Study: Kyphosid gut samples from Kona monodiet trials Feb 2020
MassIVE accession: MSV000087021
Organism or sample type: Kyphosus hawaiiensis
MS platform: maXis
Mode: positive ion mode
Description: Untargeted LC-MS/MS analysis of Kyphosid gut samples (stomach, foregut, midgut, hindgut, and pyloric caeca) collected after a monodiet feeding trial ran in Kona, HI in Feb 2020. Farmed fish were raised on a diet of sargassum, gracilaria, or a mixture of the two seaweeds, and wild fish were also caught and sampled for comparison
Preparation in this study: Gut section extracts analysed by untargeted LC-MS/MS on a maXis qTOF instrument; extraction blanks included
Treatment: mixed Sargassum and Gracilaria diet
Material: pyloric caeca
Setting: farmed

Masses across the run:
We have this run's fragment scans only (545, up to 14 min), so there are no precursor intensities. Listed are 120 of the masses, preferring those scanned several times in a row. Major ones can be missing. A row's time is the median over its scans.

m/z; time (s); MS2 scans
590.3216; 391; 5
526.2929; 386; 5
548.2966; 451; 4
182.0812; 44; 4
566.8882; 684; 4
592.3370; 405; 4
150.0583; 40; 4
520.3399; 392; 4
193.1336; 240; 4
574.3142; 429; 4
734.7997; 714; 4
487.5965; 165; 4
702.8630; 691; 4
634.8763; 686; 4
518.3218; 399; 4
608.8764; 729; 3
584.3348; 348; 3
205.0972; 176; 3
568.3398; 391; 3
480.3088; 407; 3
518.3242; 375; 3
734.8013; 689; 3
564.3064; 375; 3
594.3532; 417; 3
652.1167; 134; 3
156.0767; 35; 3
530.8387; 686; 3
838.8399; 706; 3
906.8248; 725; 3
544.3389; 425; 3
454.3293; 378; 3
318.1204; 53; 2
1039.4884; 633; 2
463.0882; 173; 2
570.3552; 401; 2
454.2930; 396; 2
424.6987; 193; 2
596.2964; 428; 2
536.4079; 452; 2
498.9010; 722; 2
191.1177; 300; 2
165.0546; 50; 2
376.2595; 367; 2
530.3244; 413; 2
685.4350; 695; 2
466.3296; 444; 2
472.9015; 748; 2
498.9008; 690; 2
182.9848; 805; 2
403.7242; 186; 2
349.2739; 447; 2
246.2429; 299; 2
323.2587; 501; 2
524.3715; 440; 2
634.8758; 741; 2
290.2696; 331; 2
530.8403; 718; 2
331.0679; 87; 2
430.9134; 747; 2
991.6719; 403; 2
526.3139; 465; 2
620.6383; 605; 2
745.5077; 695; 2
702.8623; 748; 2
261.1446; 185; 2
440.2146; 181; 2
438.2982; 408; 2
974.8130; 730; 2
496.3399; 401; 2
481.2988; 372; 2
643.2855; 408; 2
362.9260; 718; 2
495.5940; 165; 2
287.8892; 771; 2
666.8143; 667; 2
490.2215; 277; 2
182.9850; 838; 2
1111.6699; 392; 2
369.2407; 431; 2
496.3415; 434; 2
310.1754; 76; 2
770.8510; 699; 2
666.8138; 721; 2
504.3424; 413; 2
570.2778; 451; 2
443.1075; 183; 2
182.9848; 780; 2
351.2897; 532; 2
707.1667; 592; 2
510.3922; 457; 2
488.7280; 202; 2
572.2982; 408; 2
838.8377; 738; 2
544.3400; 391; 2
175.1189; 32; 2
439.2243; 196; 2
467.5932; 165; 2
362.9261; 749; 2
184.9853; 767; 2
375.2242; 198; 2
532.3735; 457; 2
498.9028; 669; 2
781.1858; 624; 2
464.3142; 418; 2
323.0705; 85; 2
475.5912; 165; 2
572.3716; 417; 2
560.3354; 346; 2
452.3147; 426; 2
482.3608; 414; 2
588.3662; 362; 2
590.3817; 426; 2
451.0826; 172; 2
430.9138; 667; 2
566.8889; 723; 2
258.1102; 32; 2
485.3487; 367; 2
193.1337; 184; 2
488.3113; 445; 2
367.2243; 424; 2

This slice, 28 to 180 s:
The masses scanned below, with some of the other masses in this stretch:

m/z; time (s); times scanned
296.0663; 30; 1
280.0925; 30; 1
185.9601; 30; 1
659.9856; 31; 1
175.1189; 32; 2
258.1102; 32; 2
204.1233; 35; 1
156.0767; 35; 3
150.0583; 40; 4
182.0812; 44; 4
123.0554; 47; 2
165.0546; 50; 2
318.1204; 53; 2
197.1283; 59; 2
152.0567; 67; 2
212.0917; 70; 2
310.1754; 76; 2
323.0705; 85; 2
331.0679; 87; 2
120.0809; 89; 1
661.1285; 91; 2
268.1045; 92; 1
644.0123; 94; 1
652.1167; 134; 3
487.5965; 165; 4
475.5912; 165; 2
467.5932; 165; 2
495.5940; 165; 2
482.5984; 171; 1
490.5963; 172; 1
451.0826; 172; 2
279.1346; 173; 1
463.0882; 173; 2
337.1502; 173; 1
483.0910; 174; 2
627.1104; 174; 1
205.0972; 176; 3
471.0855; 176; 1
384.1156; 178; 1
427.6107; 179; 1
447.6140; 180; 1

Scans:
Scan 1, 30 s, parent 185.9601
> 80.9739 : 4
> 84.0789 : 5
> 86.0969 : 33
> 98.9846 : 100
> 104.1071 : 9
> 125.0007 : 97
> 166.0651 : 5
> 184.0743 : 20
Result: No formula scored well. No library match.

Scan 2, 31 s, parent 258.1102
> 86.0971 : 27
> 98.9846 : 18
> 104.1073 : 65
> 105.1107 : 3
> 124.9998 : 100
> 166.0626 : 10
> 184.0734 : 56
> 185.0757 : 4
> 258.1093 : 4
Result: Neutral formula C8H20NO6P ([M+H]+); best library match Glycero-3-phosphocholine, SMILES C[N+](C)(C)CCOP(=O)([O-])OCC(O)CO.
Peak assignments:
- 86.0971 = C5H12N+
- 98.9846 = H4O4P+
- 104.1073 = C5H14NO+ choline
- 124.9998 = C2H6O4P+
- 166.0626 = C5H13NO3P+ loss of C3H8O3
- 184.0734 = C5H15NO4P+ phosphocholine head group
- 258.1093 = C8H21NO6P+ (precursor)

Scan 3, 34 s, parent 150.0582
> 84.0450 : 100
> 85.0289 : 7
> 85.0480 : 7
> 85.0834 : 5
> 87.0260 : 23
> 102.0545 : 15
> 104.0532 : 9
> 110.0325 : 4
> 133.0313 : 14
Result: The ion is C5H12NO2S+.
Peak assignments:
- 84.0450 = C4H6NO+
- 85.0289 = C4H5O2+
- 87.0260 = C4H7S+ loss of CH5NO2
- 102.0545 = C4H8NO2+ loss of CH4S
- 104.0532 = C4H10NS+ loss of CH2O2
- 133.0313 = C5H9O2S+ loss of NH3

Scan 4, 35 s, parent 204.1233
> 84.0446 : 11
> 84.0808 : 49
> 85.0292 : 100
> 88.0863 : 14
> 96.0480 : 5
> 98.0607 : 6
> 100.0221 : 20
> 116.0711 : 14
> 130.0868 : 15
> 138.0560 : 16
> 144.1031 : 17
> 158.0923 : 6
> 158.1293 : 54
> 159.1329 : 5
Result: The ion is C9H18NO4+. This scan alone may not settle the call.
Peak assignments:
- 84.0446 = C4H6NO+
- 84.0808 = C5H10N+
- 85.0292 = C4H5O2+
- 98.0607 = C5H8NO+
- 116.0711 = C5H10NO2+ loss of C4H8O2
- 130.0868 = C6H12NO2+ loss of C3H6O2
- 138.0560 = C7H8NO2+
- 144.1031 = C7H14NO2+ loss of C2H4O2

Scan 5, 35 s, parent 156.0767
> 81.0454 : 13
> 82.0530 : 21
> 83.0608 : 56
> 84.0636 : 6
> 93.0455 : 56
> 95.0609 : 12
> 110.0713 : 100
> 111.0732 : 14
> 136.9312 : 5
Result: [M+H]+, C6H9N3O2, NC(Cc1cnc[nH]1)C(=O)O, histidine [level 2] Regioisomers cannot be ruled out by MS2.
Peak assignments:
- 81.0454 = C4H5N2+ loss of C2H5NO2
- 83.0608 = C4H7N2+ loss of C2H3NO2
- 93.0455 = C5H5N2+ loss of CH5NO2
- 95.0609 = C5H7N2+ loss of CH3NO2
- 110.0713 = C5H8N3+ histidine immonium

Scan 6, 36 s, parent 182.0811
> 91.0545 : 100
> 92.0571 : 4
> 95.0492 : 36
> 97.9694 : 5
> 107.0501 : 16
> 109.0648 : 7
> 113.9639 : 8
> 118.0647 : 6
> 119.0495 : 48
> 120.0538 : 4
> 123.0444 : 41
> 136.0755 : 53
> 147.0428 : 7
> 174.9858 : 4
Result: C9H11NO3, seen as [M+H]+. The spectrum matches Tyrosine, NC(Cc1ccc(O)cc1)C(=O)O (MSI level 2).
Peak assignments:
- 91.0545 = C7H7+ benzyl/tropylium
- 95.0492 = C6H7O+ loss of C3H5NO2
- 107.0501 = C7H7O+ hydroxybenzyl
- 109.0648 = C7H9O+ loss of C2H3NO2
- 118.0647 = C8H8N+ loss of CH2O2 + H2O
- 119.0495 = C8H7O+ loss of CH5NO2
- 123.0444 = C7H7O2+ loss of C2H5NO
- 136.0755 = C8H10NO+ tyrosine immonium

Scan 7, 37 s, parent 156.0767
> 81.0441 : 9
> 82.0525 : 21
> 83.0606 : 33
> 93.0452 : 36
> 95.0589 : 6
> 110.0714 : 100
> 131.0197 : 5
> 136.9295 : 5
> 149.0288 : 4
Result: histidine, C6H9N3O2, [M+H]+, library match (level 2). SMILES NC(Cc1cnc[nH]1)C(=O)O.
Peak assignments:
- 81.0441 = C4H5N2+ loss of C2H5NO2
- 83.0606 = C4H7N2+ loss of C2H3NO2
- 93.0452 = C5H5N2+ loss of CH5NO2
- 110.0714 = C5H8N3+ histidine immonium

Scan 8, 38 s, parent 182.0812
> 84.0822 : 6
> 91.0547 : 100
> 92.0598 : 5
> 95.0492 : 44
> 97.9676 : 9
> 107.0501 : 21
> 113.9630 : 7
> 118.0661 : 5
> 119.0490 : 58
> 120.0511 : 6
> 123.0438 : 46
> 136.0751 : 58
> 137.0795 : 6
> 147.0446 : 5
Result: C9H11NO3, seen as [M+H]+. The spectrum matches Tyrosine, NC(Cc1ccc(O)cc1)C(=O)O (MSI level 2). Regioisomers cannot be ruled out by MS2.
Peak assignments:
- 91.0547 = C7H7+ benzyl/tropylium
- 95.0492 = C6H7O+ loss of C3H5NO2
- 107.0501 = C7H7O+ hydroxybenzyl
- 119.0490 = C8H7O+ loss of CH5NO2
- 123.0438 = C7H7O2+ loss of C2H5NO
- 136.0751 = C8H10NO+ tyrosine immonium

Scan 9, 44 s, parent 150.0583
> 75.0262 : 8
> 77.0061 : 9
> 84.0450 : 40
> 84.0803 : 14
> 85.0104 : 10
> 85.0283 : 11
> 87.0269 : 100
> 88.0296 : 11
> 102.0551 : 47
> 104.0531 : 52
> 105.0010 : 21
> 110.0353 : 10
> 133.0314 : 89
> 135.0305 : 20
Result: Tentatively Methionine, CSCCC(N)C(=O)O (C5H11NO2S, [M+H]+).
Chance of each structure for C5H11NO2S [M+H]+:
- Methionine, CSCCC(N)C(=O)O 62%
- other 38%
Peak assignments:
- 75.0262 = C3H7S+ loss of C2H5NO2
- 77.0061 = C2H5OS+ loss of C3H7NO
- 84.0450 = C4H6NO+
- 84.0803 = C5H10N+ loss of H2O2S
- 85.0104 = C4H5S+
- 85.0283 = C4H5O2+
- 87.0269 = C4H7S+ loss of CH5NO2
- 102.0551 = C4H8NO2+ loss of CH4S
- 104.0531 = C4H10NS+ loss of CH2O2
- 105.0010 = C3H5O2S+ loss of C2H7N
- 133.0314 = C5H9O2S+ loss of NH3

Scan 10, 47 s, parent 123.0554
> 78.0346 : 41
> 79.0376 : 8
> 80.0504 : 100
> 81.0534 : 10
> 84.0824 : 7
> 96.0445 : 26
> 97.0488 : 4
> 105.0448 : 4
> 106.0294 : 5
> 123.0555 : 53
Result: Tentatively Nicotinamide, NC(=O)c1cccnc1 (C6H6N2O, [M+H]+). The call may need more than this one scan.
Chance of each structure for C6H6N2O [M+H]+:
- Nicotinamide, NC(=O)c1cccnc1 67%
- other 33%
Peak assignments:
- 78.0346 = C5H4N+ loss of CH3NO
- 80.0504 = C5H6N+ loss of HNCO
- 96.0445 = C5H6NO+ loss of HCN
- 105.0448 = C6H5N2+ loss of H2O
- 106.0294 = C6H4NO+ loss of NH3
- 123.0555 = C6H7N2O+ (precursor)

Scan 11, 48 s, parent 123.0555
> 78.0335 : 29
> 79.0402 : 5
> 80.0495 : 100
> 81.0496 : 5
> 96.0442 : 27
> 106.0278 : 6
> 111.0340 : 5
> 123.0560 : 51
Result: Best structure, with high confidence: Nicotinamide, NC(=O)c1cccnc1 (C6H6N2O, [M+H]+).
Chance of each structure for C6H6N2O [M+H]+:
- Nicotinamide, NC(=O)c1cccnc1 91%
- other 9%
Peak assignments:
- 78.0335 = C5H4N+ loss of CH3NO
- 80.0495 = C5H6N+ loss of HNCO
- 96.0442 = C5H6NO+ loss of HCN
- 123.0560 = C6H7N2O+ (precursor)

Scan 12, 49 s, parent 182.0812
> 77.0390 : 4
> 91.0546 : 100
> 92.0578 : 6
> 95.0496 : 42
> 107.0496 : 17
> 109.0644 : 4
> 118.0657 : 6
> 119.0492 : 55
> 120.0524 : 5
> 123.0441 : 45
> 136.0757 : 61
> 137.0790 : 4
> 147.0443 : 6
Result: Neutral formula C9H11NO3 ([M+H]+); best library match Tyrosine, SMILES Oc1ccc(CC(N)C(=O)O)cc1.
Peak assignments:
- 77.0390 = C6H5+ phenyl
- 91.0546 = C7H7+ benzyl/tropylium
- 95.0496 = C6H7O+ loss of C3H5NO2
- 107.0496 = C7H7O+ hydroxybenzyl
- 109.0644 = C7H9O+ loss of C2H3NO2
- 118.0657 = C8H8N+ loss of CH2O2 + H2O
- 119.0492 = C8H7O+ loss of CH5NO2
- 123.0441 = C7H7O2+ loss of C2H5NO
- 136.0757 = C8H10NO+ tyrosine immonium
- 147.0443 = C9H7O2+ loss of H2O + NH3

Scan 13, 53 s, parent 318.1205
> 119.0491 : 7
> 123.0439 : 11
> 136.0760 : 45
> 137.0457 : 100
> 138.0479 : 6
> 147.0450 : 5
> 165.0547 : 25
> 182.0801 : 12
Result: Small ions: 137.0457 C5H5N4O+, 136.0760 C8H10NO+, 123.0439 C7H7O2+. No formula scored well. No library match.

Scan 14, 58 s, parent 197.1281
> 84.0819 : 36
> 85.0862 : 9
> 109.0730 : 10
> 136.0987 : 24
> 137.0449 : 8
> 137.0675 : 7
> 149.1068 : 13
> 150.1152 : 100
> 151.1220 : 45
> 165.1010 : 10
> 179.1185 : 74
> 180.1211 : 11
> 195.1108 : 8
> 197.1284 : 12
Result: Tentative composition C10H17N2O2+. The call may need more than this one scan.
Peak assignments:
- 84.0819 = C5H10N+
- 149.1068 = C9H13N2+ loss of CH4O2
- 150.1152 = C9H14N2+•
- 179.1185 = C10H15N2O+ loss of H2O
- 197.1284 = C10H17N2O2+ (precursor)

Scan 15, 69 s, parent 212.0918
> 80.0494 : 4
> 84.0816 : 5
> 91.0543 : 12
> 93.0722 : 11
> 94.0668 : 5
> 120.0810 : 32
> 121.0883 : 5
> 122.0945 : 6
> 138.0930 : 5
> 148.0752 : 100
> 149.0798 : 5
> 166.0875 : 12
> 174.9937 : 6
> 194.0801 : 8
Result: C10H14NO4+; most likely C10H13NO4 as [M+H]+. No structure assigned.
Peak assignments:
- 80.0494 = C5H6N+
- 84.0816 = C5H10N+
- 91.0543 = C7H7+
- 120.0810 = C8H10N+ loss of C2H4O4
- 148.0752 = C9H10NO+ loss of CH2O2 + H2O
- 166.0875 = C9H12NO2+ loss of CH2O2

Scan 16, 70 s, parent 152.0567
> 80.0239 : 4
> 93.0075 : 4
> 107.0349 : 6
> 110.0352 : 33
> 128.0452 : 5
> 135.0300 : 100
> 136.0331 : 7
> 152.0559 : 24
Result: [M+H]+ of guanine (C5H5N5O); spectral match. Nc1nc(=O)c2[nH]cnc2[nH]1 Alternative with the same formula: Isoguanine (Nc1nc(=O)[nH]c2nc[nH]c12).
Peak assignments:
- 110.0352 = C4H4N3O+ loss of CH2N2
- 135.0300 = C5H3N4O+ loss of NH3
- 152.0559 = C5H6N5O+ (precursor)

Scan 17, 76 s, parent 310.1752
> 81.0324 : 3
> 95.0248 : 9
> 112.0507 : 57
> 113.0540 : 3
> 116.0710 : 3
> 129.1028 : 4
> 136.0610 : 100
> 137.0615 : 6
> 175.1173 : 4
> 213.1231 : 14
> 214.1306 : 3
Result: Small ions: 112.0507 C4H6N3O+. Ranked ion formulas (unconfirmed): C15H24N3O4+, score 0.18. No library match.

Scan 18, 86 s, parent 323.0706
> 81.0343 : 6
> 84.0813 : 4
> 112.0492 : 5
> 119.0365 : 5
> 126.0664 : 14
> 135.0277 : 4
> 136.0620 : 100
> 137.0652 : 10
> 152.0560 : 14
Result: Small ions: 136.0620 C5H6N5+. No formula scored well. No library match.

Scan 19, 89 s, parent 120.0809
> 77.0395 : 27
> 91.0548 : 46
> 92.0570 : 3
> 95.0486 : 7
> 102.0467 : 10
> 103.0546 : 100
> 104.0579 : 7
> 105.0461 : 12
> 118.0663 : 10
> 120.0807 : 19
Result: The ion is C8H10N+. May be an in-source fragment.
Peak assignments:
- 77.0395 = C6H5+ loss of C2H5N
- 91.0548 = C7H7+ loss of CH3N
- 103.0546 = C8H7+ loss of NH3
- 120.0807 = C8H10N+ (precursor)

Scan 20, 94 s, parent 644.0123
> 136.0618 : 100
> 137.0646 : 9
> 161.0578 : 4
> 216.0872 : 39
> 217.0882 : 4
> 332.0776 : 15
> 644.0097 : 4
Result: Formula C28H12BrF2N7O5 ([M+H]+), rings plus double bonds: 25. No structure assigned.
Peak assignments:
- 332.0776 = C17H10N5O3+
- 644.0097 = C28H13BrF2N7O5+ (precursor)

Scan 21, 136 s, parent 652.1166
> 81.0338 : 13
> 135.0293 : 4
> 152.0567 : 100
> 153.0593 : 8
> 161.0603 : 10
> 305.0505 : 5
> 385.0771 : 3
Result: [M+H]+ of C20H27N7O14P2; a weak lead is Cc1cn(C2CC(O)C(COP(=O)(O)OC3CC(n4cnc5c(=O)[nH]c(N)nc54)OC3COP(=O)(O)O)O2)c(=O)[nH]c1=O or something close to it.
Chance of each structure for C20H27N7O14P2 [M+H]+:
- Cc1cn(C2CC(O)C(COP(=O)(O)OC3CC(n4cnc5c(=O)[nH]c(N)nc54)OC3COP(=O)(O)O)O2)c(=O)[nH]c1=O 42%
- Cc1cn(C2CC(OP(=O)(O)OCC3OC(n4cnc5c(=O)[nH]c(N)nc54)CC3O)C(COP(=O)(O)O)O2)c(=O)[nH]c1=O 18%
- Cc1cn(C2CC(OP(=O)(O)O)C(COP(=O)(O)O)(CC3OC(n4cnc5c(=O)[nH]c(N)nc54)CC3O)O2)c(=O)[nH]c1=O 3%
- other 37%
Peak assignments:
- 81.0338 = C5H5O+
- 135.0293 = C4H7O5+
- 152.0567 = C5H6N5O+

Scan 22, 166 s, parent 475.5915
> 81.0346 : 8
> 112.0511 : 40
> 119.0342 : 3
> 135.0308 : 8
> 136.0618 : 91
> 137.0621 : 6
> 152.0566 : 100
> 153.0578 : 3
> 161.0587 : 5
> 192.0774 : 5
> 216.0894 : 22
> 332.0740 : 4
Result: Small ions: 136.0618 C5H6N5+, 135.0308 C5H3N4O+, 112.0511 C4H6N3O+. No formula scored well. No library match.

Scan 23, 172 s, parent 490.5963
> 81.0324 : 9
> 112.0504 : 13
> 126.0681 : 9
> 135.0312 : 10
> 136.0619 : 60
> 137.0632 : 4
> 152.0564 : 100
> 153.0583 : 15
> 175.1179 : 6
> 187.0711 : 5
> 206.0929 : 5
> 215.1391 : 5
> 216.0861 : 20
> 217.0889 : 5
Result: Small ions: 136.0619 C5H6N5+, 112.0504 C4H6N3O+. No formula scored well. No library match.

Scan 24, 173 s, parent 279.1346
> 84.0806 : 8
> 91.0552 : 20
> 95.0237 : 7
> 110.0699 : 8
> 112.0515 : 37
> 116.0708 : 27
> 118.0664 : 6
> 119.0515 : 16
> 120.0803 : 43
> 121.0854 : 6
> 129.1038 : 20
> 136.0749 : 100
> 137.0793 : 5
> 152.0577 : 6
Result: [M+H]+ of C14H18N2O4; a weak lead is tyrosyl-proline, NC(Cc1ccc(O)cc1)C(=O)N1CCCC1C(=O)O or something close to it.

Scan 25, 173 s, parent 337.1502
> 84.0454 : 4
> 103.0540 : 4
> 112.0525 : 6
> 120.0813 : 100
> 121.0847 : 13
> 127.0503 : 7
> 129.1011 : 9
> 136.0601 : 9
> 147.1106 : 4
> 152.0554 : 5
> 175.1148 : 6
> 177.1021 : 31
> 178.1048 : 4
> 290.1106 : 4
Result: C15H21N4O5+; most likely C15H20N4O5 as [M+H]+. No structure assigned.
Peak assignments:
- 103.0540 = C8H7+
- 120.0813 = C8H10N+
- 127.0503 = C5H7N2O2+
- 136.0601 = C4H10NO4+
- 152.0554 = C4H10NO5+
- 177.1021 = C10H13N2O+

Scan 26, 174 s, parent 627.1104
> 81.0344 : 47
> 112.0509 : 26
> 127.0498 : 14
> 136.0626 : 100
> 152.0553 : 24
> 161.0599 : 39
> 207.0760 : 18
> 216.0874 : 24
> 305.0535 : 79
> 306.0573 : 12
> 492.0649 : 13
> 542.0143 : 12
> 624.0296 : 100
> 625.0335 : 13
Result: [M+H]+ of C20H28N4O15P2; a weak lead is Cc1cn(C2CC(O)C(COP(=O)(O)OC3OC(n4cc(C)c(=O)[nH]c4=O)CC3COP(=O)(O)O)O2)c(=O)[nH]c1=O or something close to it.
Peak assignments:
- 81.0344 = C5H5O+
- 112.0509 = C4H6N3O+
- 127.0498 = C5H7N2O2+
- 136.0626 = C7H8N2O+•
- 152.0553 = C4H10NO5+
- 207.0760 = C10H11N2O3+
- 216.0874 = C9H14NO5+
- 305.0535 = C10H14N2O7P+

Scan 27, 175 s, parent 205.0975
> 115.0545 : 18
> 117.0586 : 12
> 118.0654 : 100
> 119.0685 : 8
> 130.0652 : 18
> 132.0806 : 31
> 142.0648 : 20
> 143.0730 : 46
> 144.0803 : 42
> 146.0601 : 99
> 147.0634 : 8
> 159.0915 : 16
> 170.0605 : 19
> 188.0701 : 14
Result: [M+H]+, C11H12N2O2, NC(Cc1c[nH]c2ccccc12)C(=O)O, Tryptophan [level 2].
Peak assignments:
- 115.0545 = C9H7+ loss of C2H6N2O2
- 118.0654 = C8H8N+ loss of C3H5NO2
- 130.0652 = C9H8N+ indolylmethyl (quinolinium)
- 132.0806 = C9H10N+ loss of C2H3NO2
- 142.0648 = C10H8N+ loss of CH5NO2
- 143.0730 = C10H9N+•
- 144.0803 = C10H10N+ loss of CH3NO2
- 146.0601 = C9H8NO+ loss of C2H5NO
- 159.0915 = C10H11N2+ tryptophan immonium
- 170.0605 = C11H8NO+ loss of H2O + NH3
- 188.0701 = C11H10NO2+ loss of NH3

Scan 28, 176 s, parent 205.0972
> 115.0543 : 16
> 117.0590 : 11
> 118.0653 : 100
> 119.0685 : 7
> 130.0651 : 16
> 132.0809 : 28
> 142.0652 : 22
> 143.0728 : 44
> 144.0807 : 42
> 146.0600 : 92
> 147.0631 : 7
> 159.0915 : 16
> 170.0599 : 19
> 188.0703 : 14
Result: Tryptophan, C11H12N2O2, [M+H]+, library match (level 2). SMILES c1[nH]c2ccccc2c1CC(N)C(=O)O No standard was run, so an isomer is possible.
Peak assignments:
- 115.0543 = C9H7+ loss of C2H6N2O2
- 118.0653 = C8H8N+ loss of C3H5NO2
- 130.0651 = C9H8N+ indolylmethyl (quinolinium)
- 132.0809 = C9H10N+ loss of C2H3NO2
- 142.0652 = C10H8N+ loss of CH5NO2
- 143.0728 = C10H9N+•
- 144.0807 = C10H10N+ loss of CH3NO2
- 146.0600 = C9H8NO+ loss of C2H5NO
- 159.0915 = C10H11N2+ tryptophan immonium
- 170.0599 = C11H8NO+ loss of H2O + NH3
- 188.0703 = C11H10NO2+ loss of NH3

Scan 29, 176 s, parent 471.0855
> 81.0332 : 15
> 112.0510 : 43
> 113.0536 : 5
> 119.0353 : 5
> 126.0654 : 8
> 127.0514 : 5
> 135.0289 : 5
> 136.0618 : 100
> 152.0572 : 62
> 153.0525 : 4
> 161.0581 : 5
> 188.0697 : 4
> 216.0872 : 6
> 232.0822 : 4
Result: Small ions: 136.0618 C5H6N5+, 112.0510 C4H6N3O+, 81.0332 C5H5O+. No formula scored well. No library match.

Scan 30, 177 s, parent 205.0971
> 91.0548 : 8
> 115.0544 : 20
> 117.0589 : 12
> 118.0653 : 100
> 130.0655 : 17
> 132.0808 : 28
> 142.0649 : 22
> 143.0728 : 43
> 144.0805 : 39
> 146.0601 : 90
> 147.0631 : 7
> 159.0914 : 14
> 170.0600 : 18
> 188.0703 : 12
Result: Tryptophan, C11H12N2O2, [M+H]+, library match (level 2). SMILES NC(Cc1c[nH]c2ccccc12)C(=O)O.
Peak assignments:
- 91.0548 = C7H7+
- 115.0544 = C9H7+ loss of C2H6N2O2
- 118.0653 = C8H8N+ loss of C3H5NO2
- 130.0655 = C9H8N+ indolylmethyl (quinolinium)
- 132.0808 = C9H10N+ loss of C2H3NO2
- 142.0649 = C10H8N+ loss of CH5NO2
- 143.0728 = C10H9N+•
- 144.0805 = C10H10N+ loss of CH3NO2
- 146.0601 = C9H8NO+ loss of C2H5NO
- 159.0914 = C10H11N2+ tryptophan immonium
- 170.0600 = C11H8NO+ loss of H2O + NH3
- 188.0703 = C11H10NO2+ loss of NH3

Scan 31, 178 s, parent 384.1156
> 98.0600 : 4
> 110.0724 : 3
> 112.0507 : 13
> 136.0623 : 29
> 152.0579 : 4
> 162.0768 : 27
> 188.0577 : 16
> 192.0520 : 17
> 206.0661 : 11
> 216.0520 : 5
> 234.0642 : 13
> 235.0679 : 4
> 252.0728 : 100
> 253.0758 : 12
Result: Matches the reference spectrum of S-N6-succinyladenosine. Formula C14H17N5O8, ion [M+H]+, structure O=C(O)CC(Nc1ncnc2c1ncn2C1OC(CO)C(O)C1O)C(=O)O. A positional isomer or stereoisomer could give the same spectrum.
Peak assignments:
- 136.0623 = C5H6N5+ protonated adenine
- 188.0577 = C8H6N5O+
- 192.0520 = C7H6N5O2+
- 206.0661 = C7H12NO6+
- 216.0520 = C9H6N5O2+
- 234.0642 = C11H10N2O4+•
- 252.0728 = C9H10N5O4+

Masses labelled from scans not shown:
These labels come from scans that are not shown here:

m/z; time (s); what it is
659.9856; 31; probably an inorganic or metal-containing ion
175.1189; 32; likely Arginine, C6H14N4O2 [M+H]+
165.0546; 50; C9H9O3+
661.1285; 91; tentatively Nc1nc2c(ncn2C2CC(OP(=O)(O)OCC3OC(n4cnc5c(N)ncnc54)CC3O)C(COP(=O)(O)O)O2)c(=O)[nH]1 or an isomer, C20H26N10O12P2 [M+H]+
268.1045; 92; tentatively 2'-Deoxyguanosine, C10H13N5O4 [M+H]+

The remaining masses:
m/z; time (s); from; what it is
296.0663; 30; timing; probably [M+K]+ of the molecule that gives 258.1102 (putatively Glycero-3-phosphocholine)
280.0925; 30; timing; probably [M+Na]+ of the molecule that gives 258.1102 (putatively Glycero-3-phosphocholine)
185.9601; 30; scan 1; no label
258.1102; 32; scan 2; putatively Glycero-3-phosphocholine, C8H20NO6P [M+H]+
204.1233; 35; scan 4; probably C9H18NO4+
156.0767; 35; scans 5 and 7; putatively histidine, C6H9N3O2 [M+H]+
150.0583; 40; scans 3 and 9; tentatively Methionine, C5H11NO2S [M+H]+
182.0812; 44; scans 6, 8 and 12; putatively Tyrosine, C9H11NO3 [M+H]+
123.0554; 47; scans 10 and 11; Nicotinamide, C6H6N2O [M+H]+
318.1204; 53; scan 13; no label
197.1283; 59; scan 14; tentatively C10H17N2O2+
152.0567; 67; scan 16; putatively guanine or an isomer, C5H5N5O [M+H]+
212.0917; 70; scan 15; probably C10H13NO4 [M+H]+
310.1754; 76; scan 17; no label
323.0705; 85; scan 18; no label
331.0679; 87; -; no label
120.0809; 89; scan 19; C8H10N+
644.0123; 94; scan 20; probably C28H12BrF2N7O5 [M+H]+
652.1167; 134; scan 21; tentatively Cc1cn(C2CC(O)C(COP(=O)(O)OC3CC(n4cnc5c(=O)[nH]c(N)nc54)OC3COP(=O)(O)O)O2)c(=O)[nH]c1=O or an isomer, C20H27N7O14P2 [M+H]+
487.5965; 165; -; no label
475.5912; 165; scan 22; no label
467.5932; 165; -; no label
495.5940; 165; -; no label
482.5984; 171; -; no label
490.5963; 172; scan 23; no label
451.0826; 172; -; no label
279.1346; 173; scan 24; tentatively tyrosyl-proline or an isomer, C14H18N2O4 [M+H]+
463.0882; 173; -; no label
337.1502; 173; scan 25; probably C15H20N4O5 [M+H]+
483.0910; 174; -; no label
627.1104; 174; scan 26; tentatively Cc1cn(C2CC(O)C(COP(=O)(O)OC3OC(n4cc(C)c(=O)[nH]c4=O)CC3COP(=O)(O)O)O2)c(=O)[nH]c1=O or an isomer, C20H28N4O15P2 [M+H]+
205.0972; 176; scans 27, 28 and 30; putatively Tryptophan, C11H12N2O2 [M+H]+
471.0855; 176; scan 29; no label
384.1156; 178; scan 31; putatively S-N6-succinyladenosine, C14H17N5O8 [M+H]+
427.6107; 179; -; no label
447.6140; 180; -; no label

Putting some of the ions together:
- At 32 s, 3 masses probably come from one molecule, putatively Glycero-3-phosphocholine (C8H20NO6P): 258.1102 [M+H]+, 280.0925 [M+Na]+ and 296.0663 [M+K]+.